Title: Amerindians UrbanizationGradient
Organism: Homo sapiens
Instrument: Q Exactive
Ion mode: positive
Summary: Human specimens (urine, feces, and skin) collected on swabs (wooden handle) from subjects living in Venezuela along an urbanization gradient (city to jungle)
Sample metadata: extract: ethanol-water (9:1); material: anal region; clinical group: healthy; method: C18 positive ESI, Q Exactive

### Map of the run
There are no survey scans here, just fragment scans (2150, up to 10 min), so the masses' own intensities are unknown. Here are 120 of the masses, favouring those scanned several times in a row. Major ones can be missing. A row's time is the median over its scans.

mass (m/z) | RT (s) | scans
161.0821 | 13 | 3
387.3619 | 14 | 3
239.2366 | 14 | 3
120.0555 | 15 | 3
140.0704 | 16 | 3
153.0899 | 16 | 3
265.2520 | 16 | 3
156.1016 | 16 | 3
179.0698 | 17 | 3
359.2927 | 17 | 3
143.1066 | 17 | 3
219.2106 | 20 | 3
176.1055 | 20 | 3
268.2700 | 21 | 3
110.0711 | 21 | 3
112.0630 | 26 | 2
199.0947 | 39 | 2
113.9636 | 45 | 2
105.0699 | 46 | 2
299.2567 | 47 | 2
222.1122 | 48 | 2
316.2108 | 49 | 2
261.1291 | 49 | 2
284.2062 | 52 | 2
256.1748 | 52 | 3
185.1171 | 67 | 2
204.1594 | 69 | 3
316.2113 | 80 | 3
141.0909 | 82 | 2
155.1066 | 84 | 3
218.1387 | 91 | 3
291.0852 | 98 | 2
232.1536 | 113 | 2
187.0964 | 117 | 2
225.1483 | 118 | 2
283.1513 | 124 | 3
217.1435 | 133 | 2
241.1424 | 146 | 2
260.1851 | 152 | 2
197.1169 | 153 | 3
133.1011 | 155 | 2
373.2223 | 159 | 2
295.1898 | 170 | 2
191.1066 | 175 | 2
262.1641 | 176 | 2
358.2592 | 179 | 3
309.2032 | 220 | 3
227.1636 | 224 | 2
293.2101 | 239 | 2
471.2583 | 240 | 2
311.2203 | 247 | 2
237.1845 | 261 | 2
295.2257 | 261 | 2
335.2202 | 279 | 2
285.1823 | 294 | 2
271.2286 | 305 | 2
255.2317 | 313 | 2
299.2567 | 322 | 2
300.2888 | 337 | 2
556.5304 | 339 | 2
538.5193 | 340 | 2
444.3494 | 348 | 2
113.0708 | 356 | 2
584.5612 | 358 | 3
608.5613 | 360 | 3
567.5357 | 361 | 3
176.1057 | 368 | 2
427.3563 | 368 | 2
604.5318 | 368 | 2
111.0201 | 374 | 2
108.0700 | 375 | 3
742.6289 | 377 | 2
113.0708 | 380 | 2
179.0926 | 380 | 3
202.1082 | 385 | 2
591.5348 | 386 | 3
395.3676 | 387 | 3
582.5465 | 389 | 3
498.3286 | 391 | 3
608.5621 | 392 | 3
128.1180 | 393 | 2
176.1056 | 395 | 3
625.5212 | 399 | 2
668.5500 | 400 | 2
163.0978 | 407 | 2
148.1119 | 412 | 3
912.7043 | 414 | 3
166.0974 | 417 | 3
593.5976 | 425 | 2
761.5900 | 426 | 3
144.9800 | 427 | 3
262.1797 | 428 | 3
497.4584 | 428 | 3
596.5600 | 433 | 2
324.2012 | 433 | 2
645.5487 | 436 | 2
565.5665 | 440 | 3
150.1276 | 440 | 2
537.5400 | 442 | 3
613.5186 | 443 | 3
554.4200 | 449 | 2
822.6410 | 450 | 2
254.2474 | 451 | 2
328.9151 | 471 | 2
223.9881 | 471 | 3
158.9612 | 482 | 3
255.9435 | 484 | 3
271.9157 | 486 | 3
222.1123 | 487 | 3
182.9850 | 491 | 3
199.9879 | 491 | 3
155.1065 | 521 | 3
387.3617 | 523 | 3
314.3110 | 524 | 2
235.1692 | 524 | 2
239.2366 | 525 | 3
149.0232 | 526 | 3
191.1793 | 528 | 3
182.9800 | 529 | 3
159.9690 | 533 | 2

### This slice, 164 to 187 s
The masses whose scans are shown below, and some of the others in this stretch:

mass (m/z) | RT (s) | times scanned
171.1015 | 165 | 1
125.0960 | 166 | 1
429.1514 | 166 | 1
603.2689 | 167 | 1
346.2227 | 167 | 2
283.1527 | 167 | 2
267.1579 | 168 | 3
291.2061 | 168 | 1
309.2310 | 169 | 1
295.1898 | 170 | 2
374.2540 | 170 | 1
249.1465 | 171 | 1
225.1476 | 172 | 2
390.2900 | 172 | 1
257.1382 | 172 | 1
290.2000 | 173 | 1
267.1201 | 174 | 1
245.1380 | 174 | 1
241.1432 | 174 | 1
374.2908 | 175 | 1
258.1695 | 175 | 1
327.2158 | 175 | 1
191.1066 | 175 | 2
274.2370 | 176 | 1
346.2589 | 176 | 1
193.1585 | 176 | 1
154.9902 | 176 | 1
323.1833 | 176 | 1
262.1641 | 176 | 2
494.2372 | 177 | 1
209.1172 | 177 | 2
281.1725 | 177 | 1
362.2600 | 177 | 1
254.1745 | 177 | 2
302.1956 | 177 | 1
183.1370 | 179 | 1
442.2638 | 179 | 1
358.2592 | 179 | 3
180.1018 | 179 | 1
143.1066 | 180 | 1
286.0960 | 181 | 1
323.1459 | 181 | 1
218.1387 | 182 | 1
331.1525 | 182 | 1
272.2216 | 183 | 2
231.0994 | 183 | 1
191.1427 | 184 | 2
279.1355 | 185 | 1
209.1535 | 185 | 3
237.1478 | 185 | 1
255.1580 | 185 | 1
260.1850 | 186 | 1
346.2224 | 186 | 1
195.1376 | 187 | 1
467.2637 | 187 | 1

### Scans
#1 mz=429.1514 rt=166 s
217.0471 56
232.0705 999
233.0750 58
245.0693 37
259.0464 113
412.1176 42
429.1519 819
[M+Na]+ of C21H26O8; best candidate, uncertain: COc1cc(C(O)C(CO)Oc2c(OC)cc(C=CCO)cc2OC)ccc1O.
Ranked candidates for C21H26O8 [M+Na]+: 0.58 COc1cc(C(O)C(CO)Oc2c(OC)cc(C=CCO)cc2OC)ccc1O | 0.04 COc1ccc(C(O)C(CO)Oc2c(OC)cc(C=CCO)cc2OC)cc1O | 0.38 other
Peak formulas, by exact mass: 429.1519 C21H26NaO8+ precursor | 259.0464 C10H11O8+ | 232.0705 C11H13NaO4+• | 217.0471 C10H10NaO4+

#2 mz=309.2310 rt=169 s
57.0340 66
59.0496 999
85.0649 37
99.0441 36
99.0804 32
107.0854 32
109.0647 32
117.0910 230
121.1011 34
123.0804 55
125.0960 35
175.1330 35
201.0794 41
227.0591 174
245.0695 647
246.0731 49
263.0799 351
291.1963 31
Low-mass fragments fit 59.0496 C3H7O+, 57.0340 C3H5O+.

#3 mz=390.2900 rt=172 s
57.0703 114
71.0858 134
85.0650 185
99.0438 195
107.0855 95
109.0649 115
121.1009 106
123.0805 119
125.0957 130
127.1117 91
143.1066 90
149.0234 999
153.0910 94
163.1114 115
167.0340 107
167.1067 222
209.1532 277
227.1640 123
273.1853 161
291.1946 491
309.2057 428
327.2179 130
Low-mass fragments fit 107.0855 C8H11+, 71.0858 C5H11+, 57.0703 C4H9+.

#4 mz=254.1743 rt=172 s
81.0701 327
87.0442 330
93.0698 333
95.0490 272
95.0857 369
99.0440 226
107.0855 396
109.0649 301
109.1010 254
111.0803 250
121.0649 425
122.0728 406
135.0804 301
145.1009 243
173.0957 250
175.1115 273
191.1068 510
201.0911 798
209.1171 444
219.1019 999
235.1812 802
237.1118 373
C14H24NO3+; most likely C14H20O3 as [M+NH4]+. No structure assigned.
Peak formulas, by exact mass: 209.1171 C12H17O3+ (C2H7N lost) | 191.1068 C12H15O2+ | 175.1115 C12H15O+ | 173.0957 C12H13O+ | 145.1009 C11H13+ | 135.0804 C9H11O+ | 122.0728 C8H10O+• | 121.0649 C8H9O+ | 111.0803 C7H11O+ | 109.1010 C8H13+ | 109.0649 C7H9O+ | 107.0855 C8H11+ | 99.0440 C5H7O2+ | 95.0857 C7H11+ | 95.0490 C6H7O+ | 93.0698 C7H9+ | 87.0442 C4H7O2+ | 81.0701 C6H9+

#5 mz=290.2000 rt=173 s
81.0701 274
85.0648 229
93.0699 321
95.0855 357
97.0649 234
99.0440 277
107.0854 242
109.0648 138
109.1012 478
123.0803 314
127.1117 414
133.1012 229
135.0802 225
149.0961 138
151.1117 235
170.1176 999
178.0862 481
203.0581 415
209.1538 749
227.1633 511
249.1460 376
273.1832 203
Low-mass fragments fit 109.1012 C8H13+, 95.0855 C7H11+, 81.0701 C6H9+.

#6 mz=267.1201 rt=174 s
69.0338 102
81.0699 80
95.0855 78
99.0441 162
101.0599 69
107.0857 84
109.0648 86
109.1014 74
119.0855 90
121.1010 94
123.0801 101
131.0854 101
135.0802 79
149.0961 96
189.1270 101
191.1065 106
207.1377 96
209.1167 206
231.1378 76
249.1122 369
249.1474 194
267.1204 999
C12H20NaO5+; most likely C12H20O5 as [M+Na]+. No structure assigned.
Peak formulas, by exact mass: 267.1204 C12H20NaO5+ precursor | 209.1167 C12H17O3+ | 191.1065 C12H15O2+ | 149.0961 C10H13O+ | 135.0802 C9H11O+ | 131.0854 C10H11+ | 123.0801 C8H11O+ | 119.0855 C9H11+ | 109.1014 C8H13+ | 109.0648 C7H9O+ | 107.0857 C8H11+ | 101.0599 C5H9O2+ | 99.0441 C5H7O2+ | 95.0855 C7H11+ | 81.0699 C6H9+ | 69.0338 C4H5O+

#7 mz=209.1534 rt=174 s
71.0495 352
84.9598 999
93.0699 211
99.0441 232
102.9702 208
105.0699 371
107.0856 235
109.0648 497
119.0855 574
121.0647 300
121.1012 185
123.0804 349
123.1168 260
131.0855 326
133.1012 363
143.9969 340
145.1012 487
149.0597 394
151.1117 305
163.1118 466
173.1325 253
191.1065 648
Composition C13H21O2+; not identified further.
Peak formulas, by exact mass: 173.1325 C13H17+ (2 H2O lost) | 163.1118 C11H15O+ (C2H6O lost) | 151.1117 C10H15O+ (C3H6O lost) | 145.1012 C11H13+ | 131.0855 C10H11+ | 123.1168 C9H15+ (C4H6O2 lost) | 123.0804 C8H11O+ (C5H10O lost) | 121.0647 C8H9O+ (C5H12O lost) | 119.0855 C9H11+ (C4H10O2 lost) | 109.0648 C7H9O+ | 107.0856 C8H11+ | 105.0699 C8H9+ | 99.0441 C5H7O2+ | 93.0699 C7H9+ | 71.0495 C4H7O+

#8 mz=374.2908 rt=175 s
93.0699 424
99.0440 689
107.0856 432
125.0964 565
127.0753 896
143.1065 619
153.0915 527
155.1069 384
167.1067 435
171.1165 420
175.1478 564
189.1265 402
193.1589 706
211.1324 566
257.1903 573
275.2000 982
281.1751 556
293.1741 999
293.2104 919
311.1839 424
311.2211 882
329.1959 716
Best ion formula, uncertain: C20H40NO5+. The call may need more than this one scan.
Peak formulas, by exact mass: 311.2211 C18H31O4+ | 293.2104 C18H29O3+ | 275.2000 C18H27O2+ | 257.1903 C18H25O+ | 193.1589 C13H21O+ | 189.1265 C13H17O+ | 175.1478 C13H19+ | 171.1165 C13H15+ | 167.1067 C10H15O2+ | 155.1069 C9H15O2+ | 153.0915 C9H13O2+ | 143.1065 C8H15O2+ | 127.0753 C7H11O2+ | 125.0964 C8H13O+ | 107.0856 C8H11+ | 99.0440 C5H7O2+ | 93.0699 C7H9+

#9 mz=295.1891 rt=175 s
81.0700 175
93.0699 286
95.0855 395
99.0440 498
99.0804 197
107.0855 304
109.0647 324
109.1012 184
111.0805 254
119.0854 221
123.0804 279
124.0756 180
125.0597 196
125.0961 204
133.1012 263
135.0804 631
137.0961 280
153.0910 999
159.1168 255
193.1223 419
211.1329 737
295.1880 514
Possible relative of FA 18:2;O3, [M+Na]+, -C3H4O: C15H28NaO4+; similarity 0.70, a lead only. Formula candidates: C17H27O4+, score 0.88. Top candidate: [M+H]+ of C17H26O4. Assuming C17H27O4+: peaks explained: 211.1329 C12H19O3+, 193.1223 C12H17O2+, 159.1168 C12H15+, 153.0910 C9H13O2+, 137.0961 C9H13O+, 135.0804 C9H11O+, 125.0961 C8H13O+, 125.0597 C7H9O2+, 123.0804 C8H11O+, 119.0854 C9H11+, 111.0805 C7H11O+, 109.1012 C8H13+, 109.0647 C7H9O+, 107.0855 C8H11+, 99.0804 C6H11O+, 99.0440 C5H7O2+, 95.0855 C7H11+, 93.0699 C7H9+, 81.0700 C6H9+.

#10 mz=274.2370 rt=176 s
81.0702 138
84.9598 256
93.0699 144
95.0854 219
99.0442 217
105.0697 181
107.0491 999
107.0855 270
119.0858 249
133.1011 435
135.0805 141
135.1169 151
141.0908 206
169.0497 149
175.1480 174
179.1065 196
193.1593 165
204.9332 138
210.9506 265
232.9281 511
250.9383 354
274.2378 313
Best ion formula, uncertain: C15H32NO3+. Another ion of the same compound would help confirm this.
Peak formulas, by exact mass: 274.2378 C15H32NO3+ precursor | 193.1593 C13H21O+ | 175.1480 C13H19+ | 141.0908 C8H13O2+ | 135.1169 C10H15+ | 135.0805 C9H11O+ | 119.0858 C9H11+ | 107.0855 C8H11+ | 107.0491 C7H7O+ | 105.0697 C8H9+ | 99.0442 C5H7O2+ | 95.0854 C7H11+ | 93.0699 C7H9+ | 81.0702 C6H9+

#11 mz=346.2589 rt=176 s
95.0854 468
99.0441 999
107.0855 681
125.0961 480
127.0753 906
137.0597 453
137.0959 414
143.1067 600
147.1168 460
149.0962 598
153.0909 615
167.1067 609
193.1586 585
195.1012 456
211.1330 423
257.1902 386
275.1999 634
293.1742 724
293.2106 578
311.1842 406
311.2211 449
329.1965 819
C18H36NO5+; most likely C18H32O5 as [M+NH4]+. No structure assigned.
Peak formulas, by exact mass: 311.2211 C18H31O4+ (H2O + NH3 lost) | 293.2106 C18H29O3+ (2 H2O + NH3 lost) | 275.1999 C18H27O2+ | 257.1902 C18H25O+ | 167.1067 C10H15O2+ | 153.0909 C9H13O2+ | 149.0962 C10H13O+ | 147.1168 C11H15+ | 143.1067 C8H15O2+ | 137.0959 C9H13O+ | 137.0597 C8H9O2+ | 127.0753 C7H11O2+ | 125.0961 C8H13O+ | 107.0855 C8H11+ | 99.0441 C5H7O2+ | 95.0854 C7H11+

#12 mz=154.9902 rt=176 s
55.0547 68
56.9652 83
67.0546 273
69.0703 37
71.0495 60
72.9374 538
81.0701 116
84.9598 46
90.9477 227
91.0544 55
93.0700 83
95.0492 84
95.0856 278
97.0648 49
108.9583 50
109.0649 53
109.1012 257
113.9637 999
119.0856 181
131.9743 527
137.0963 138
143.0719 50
Likely iron adduct ion: FeC4H7N2O+.

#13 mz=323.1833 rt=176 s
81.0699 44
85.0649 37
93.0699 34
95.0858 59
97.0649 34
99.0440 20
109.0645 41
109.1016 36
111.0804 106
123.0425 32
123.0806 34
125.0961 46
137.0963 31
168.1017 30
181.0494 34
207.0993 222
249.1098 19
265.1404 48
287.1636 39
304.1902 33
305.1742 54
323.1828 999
Neutral losses: H2O to 305.1742, 2 H2O to 287.1636. Low-mass fragments fit 109.1016 C8H13+, 95.0858 C7H11+, 93.0699 C7H9+, 81.0699 C6H9+.

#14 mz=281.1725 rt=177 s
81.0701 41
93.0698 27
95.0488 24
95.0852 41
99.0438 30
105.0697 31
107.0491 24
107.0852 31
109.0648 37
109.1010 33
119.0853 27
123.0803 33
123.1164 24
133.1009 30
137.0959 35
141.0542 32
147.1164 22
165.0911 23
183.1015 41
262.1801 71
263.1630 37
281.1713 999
Neutral losses: H2O to 263.1630. Low-mass fragments fit 147.1164 C11H15+, 123.1164 C9H15+, 109.1010 C8H13+, 107.0852 C8H11+, 95.0852 C7H11+, 81.0701 C6H9+.

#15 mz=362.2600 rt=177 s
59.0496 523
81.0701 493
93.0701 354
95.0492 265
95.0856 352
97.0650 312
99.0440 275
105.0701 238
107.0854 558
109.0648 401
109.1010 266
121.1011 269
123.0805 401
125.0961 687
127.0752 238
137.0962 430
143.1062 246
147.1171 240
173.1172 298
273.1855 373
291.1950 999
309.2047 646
Low-mass fragments fit 147.1171 C11H15+, 109.1010 C8H13+, 107.0854 C8H11+, 105.0701 C8H9+, 95.0856 C7H11+, 93.0701 C7H9+, 81.0701 C6H9+, 59.0496 C3H7O+.

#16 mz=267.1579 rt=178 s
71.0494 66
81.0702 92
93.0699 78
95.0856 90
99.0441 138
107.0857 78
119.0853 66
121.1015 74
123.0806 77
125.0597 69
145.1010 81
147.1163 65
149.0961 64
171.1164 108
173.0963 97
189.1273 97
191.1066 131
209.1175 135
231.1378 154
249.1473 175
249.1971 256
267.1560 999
Neutral losses: H2O to 249.1473, 2 H2O to 231.1378. Low-mass fragments fit 147.1163 C11H15+, 145.1010 C11H13+, 119.0853 C9H11+, 107.0857 C8H11+, 95.0856 C7H11+, 93.0699 C7H9+, 81.0702 C6H9+.

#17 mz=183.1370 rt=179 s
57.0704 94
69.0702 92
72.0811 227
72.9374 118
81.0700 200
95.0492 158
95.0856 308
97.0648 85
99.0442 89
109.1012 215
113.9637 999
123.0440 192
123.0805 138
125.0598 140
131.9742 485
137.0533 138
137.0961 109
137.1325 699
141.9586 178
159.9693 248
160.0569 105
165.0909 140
C11H19O2+; most likely C11H18O2 as [M+H]+. No structure assigned. Much of the strong signal is not assigned to this ion.

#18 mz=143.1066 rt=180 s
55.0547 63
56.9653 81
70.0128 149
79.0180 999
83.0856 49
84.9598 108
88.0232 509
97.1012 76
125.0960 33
C8H15O2+; most likely C8H14O2 as [M+H]+. No structure assigned. Much of the strong signal is not assigned to this ion.

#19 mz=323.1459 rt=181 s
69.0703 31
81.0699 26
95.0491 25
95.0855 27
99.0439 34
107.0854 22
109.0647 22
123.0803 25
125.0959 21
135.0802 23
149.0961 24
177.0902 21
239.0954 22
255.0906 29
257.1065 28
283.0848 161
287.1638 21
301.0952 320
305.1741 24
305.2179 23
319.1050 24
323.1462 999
Best ion formula, uncertain: C15H24NaO6+. Another ion of the same compound would help confirm this.

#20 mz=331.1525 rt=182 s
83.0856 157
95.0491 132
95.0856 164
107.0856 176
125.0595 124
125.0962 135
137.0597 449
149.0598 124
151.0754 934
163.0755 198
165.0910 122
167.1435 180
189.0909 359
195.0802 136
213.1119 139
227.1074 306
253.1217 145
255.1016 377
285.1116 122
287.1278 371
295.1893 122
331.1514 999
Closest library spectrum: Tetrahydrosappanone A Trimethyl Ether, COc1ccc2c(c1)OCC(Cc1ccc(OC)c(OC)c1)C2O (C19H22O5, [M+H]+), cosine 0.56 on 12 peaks; too weak to name it. Formula candidates: C19H23O5+, score 0.90. Assuming C19H23O5+: assigned ions: 287.1278 C17H19O4+, 285.1116 C17H17O4+, 255.1016 C16H15O3+, 253.1217 C17H17O2+, 227.1074 C15H15O2+, 213.1119 C11H17O4+, 195.0802 C14H11O+, 189.0909 C12H13O2+, 167.1435 C11H19O+, 165.0910 C10H13O2+, 163.0755 C10H11O2+, 151.0754 C9H11O2+, 149.0598 C9H9O2+, 137.0597 C8H9O2+, 125.0962 C8H13O+, 125.0595 C7H9O2+, 107.0856 C8H11+, 95.0856 C7H11+, 95.0491 C6H7O+, 83.0856 C6H11+. Neutral losses: C2H6O to 285.1116.

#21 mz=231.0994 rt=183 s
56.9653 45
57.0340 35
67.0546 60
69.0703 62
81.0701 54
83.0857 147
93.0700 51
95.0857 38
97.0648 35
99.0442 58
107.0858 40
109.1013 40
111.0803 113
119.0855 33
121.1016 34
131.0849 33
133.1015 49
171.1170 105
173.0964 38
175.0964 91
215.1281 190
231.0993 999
Best ion formula, uncertain: C12H16NaO3+. Another ion of the same compound would help confirm this.
Peak formulas, by exact mass: 231.0993 C12H16NaO3+ precursor | 173.0964 C12H13O+ | 131.0849 C10H11+ | 119.0855 C9H11+ | 111.0803 C7H11O+ | 109.1013 C8H13+ | 107.0858 C8H11+ | 99.0442 C5H7O2+ | 97.0648 C6H9O+ | 95.0857 C7H11+ | 93.0700 C7H9+ | 83.0857 C6H11+ | 81.0701 C6H9+ | 69.0703 C5H9+ | 67.0546 C5H7+ | 57.0340 C3H5O+

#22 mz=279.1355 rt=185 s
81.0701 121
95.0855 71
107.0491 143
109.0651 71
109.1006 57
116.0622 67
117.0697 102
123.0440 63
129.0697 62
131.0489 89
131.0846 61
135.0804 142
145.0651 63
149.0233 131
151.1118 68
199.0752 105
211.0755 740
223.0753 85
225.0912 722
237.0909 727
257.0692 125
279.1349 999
Formula candidates: C11H23N2O4S+, score 0.09. Low-mass fragments fit 129.0697 C10H9+, 117.0697 C9H9+, 109.1006 C8H13+, 95.0855 C7H11+, 81.0701 C6H9+.

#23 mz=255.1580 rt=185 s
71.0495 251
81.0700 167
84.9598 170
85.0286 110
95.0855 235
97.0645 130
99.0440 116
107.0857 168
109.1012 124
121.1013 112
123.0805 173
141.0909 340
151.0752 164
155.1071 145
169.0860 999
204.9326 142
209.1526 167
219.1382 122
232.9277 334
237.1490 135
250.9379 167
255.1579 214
C14H23O4+; most likely C14H22O4 as [M+H]+. No structure assigned.
Peak formulas, by exact mass: 255.1579 C14H23O4+ precursor | 237.1490 C14H21O3+ (H2O lost) | 219.1382 C14H19O2+ (2 H2O lost) | 209.1526 C13H21O2+ (CH2O2 lost) | 169.0860 C9H13O3+ (C5H10O lost) | 155.1071 C9H15O2+ | 151.0752 C9H11O2+ | 141.0909 C8H13O2+ | 123.0805 C8H11O+ | 109.1012 C8H13+ | 107.0857 C8H11+ | 99.0440 C5H7O2+ | 97.0645 C6H9O+ | 95.0855 C7H11+ | 85.0286 C4H5O2+ | 81.0700 C6H9+ | 71.0495 C4H7O+

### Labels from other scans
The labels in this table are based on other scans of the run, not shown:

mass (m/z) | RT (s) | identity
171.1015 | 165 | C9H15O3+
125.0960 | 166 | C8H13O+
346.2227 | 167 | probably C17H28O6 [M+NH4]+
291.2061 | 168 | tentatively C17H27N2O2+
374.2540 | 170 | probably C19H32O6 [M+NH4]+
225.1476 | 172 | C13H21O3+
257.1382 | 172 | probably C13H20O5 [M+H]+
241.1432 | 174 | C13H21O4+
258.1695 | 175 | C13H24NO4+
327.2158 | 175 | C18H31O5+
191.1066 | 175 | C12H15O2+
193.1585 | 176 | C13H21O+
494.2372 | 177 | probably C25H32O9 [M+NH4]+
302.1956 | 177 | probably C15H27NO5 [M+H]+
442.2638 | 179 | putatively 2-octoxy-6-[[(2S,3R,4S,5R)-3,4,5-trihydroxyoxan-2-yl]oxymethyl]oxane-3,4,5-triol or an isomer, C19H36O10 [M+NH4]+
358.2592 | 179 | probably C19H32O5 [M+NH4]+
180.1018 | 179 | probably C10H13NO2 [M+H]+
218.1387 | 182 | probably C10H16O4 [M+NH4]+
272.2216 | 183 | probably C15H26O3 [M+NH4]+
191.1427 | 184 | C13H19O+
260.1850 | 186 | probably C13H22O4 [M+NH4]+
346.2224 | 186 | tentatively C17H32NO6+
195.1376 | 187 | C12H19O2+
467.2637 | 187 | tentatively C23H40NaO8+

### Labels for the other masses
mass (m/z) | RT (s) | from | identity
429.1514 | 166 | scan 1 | tentatively COc1cc(C(O)C(CO)Oc2c(OC)cc(C=CCO)cc2OC)ccc1O, C21H26O8 [M+Na]+
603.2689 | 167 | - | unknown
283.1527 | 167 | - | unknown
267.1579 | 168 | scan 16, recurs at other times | unknown (perhaps background, or a peak's tail)
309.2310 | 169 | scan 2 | unknown
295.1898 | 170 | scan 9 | unknown
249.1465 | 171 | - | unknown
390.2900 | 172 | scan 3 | unknown
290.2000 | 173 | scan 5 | unknown
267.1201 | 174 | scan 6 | probably C12H20O5 [M+Na]+
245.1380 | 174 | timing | probably [M+H]+ of the molecule that gives 267.1201 (C12H20O5)
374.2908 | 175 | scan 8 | tentatively C20H40NO5+
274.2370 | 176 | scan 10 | tentatively C15H32NO3+
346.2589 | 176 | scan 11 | probably C18H32O5 [M+NH4]+
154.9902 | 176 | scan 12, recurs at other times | probably an iron adduct ion (perhaps background, or a peak's tail)
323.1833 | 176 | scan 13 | unknown
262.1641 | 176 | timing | probably [M+NH4]+ of the molecule that gives 267.1201 (C12H20O5)
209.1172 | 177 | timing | probably [M+H-2H2O]+ of the molecule that gives 267.1201 (C12H20O5)
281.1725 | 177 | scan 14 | unknown
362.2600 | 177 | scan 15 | unknown
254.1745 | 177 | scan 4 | probably C14H20O3 [M+NH4]+
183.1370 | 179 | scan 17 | probably C11H18O2 [M+H]+ (the spectrum may be mixed)
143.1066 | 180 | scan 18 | probably C8H14O2 [M+H]+ (the spectrum may be mixed)
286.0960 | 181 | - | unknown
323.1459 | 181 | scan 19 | tentatively C15H24NaO6+
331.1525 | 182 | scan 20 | unknown
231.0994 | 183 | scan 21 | tentatively C12H16NaO3+
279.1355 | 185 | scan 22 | unknown
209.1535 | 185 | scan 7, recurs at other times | C13H21O2+ (perhaps background, or a peak's tail)
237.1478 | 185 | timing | probably [M+H-H2O]+ of the molecule that gives 255.1580 (C14H22O4)
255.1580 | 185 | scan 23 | probably C14H22O4 [M+H]+

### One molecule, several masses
- At 174 s, 4 masses probably come from one molecule, C12H20O5: 267.1201 [M+Na]+, 245.1380 [M+H]+, 262.1641 [M+NH4]+ and 209.1172 [M+H-2H2O]+.
- At 185 s, 2 masses probably come from one molecule, C14H22O4: 255.1580 [M+H]+ and 237.1478 [M+H-H2O]+.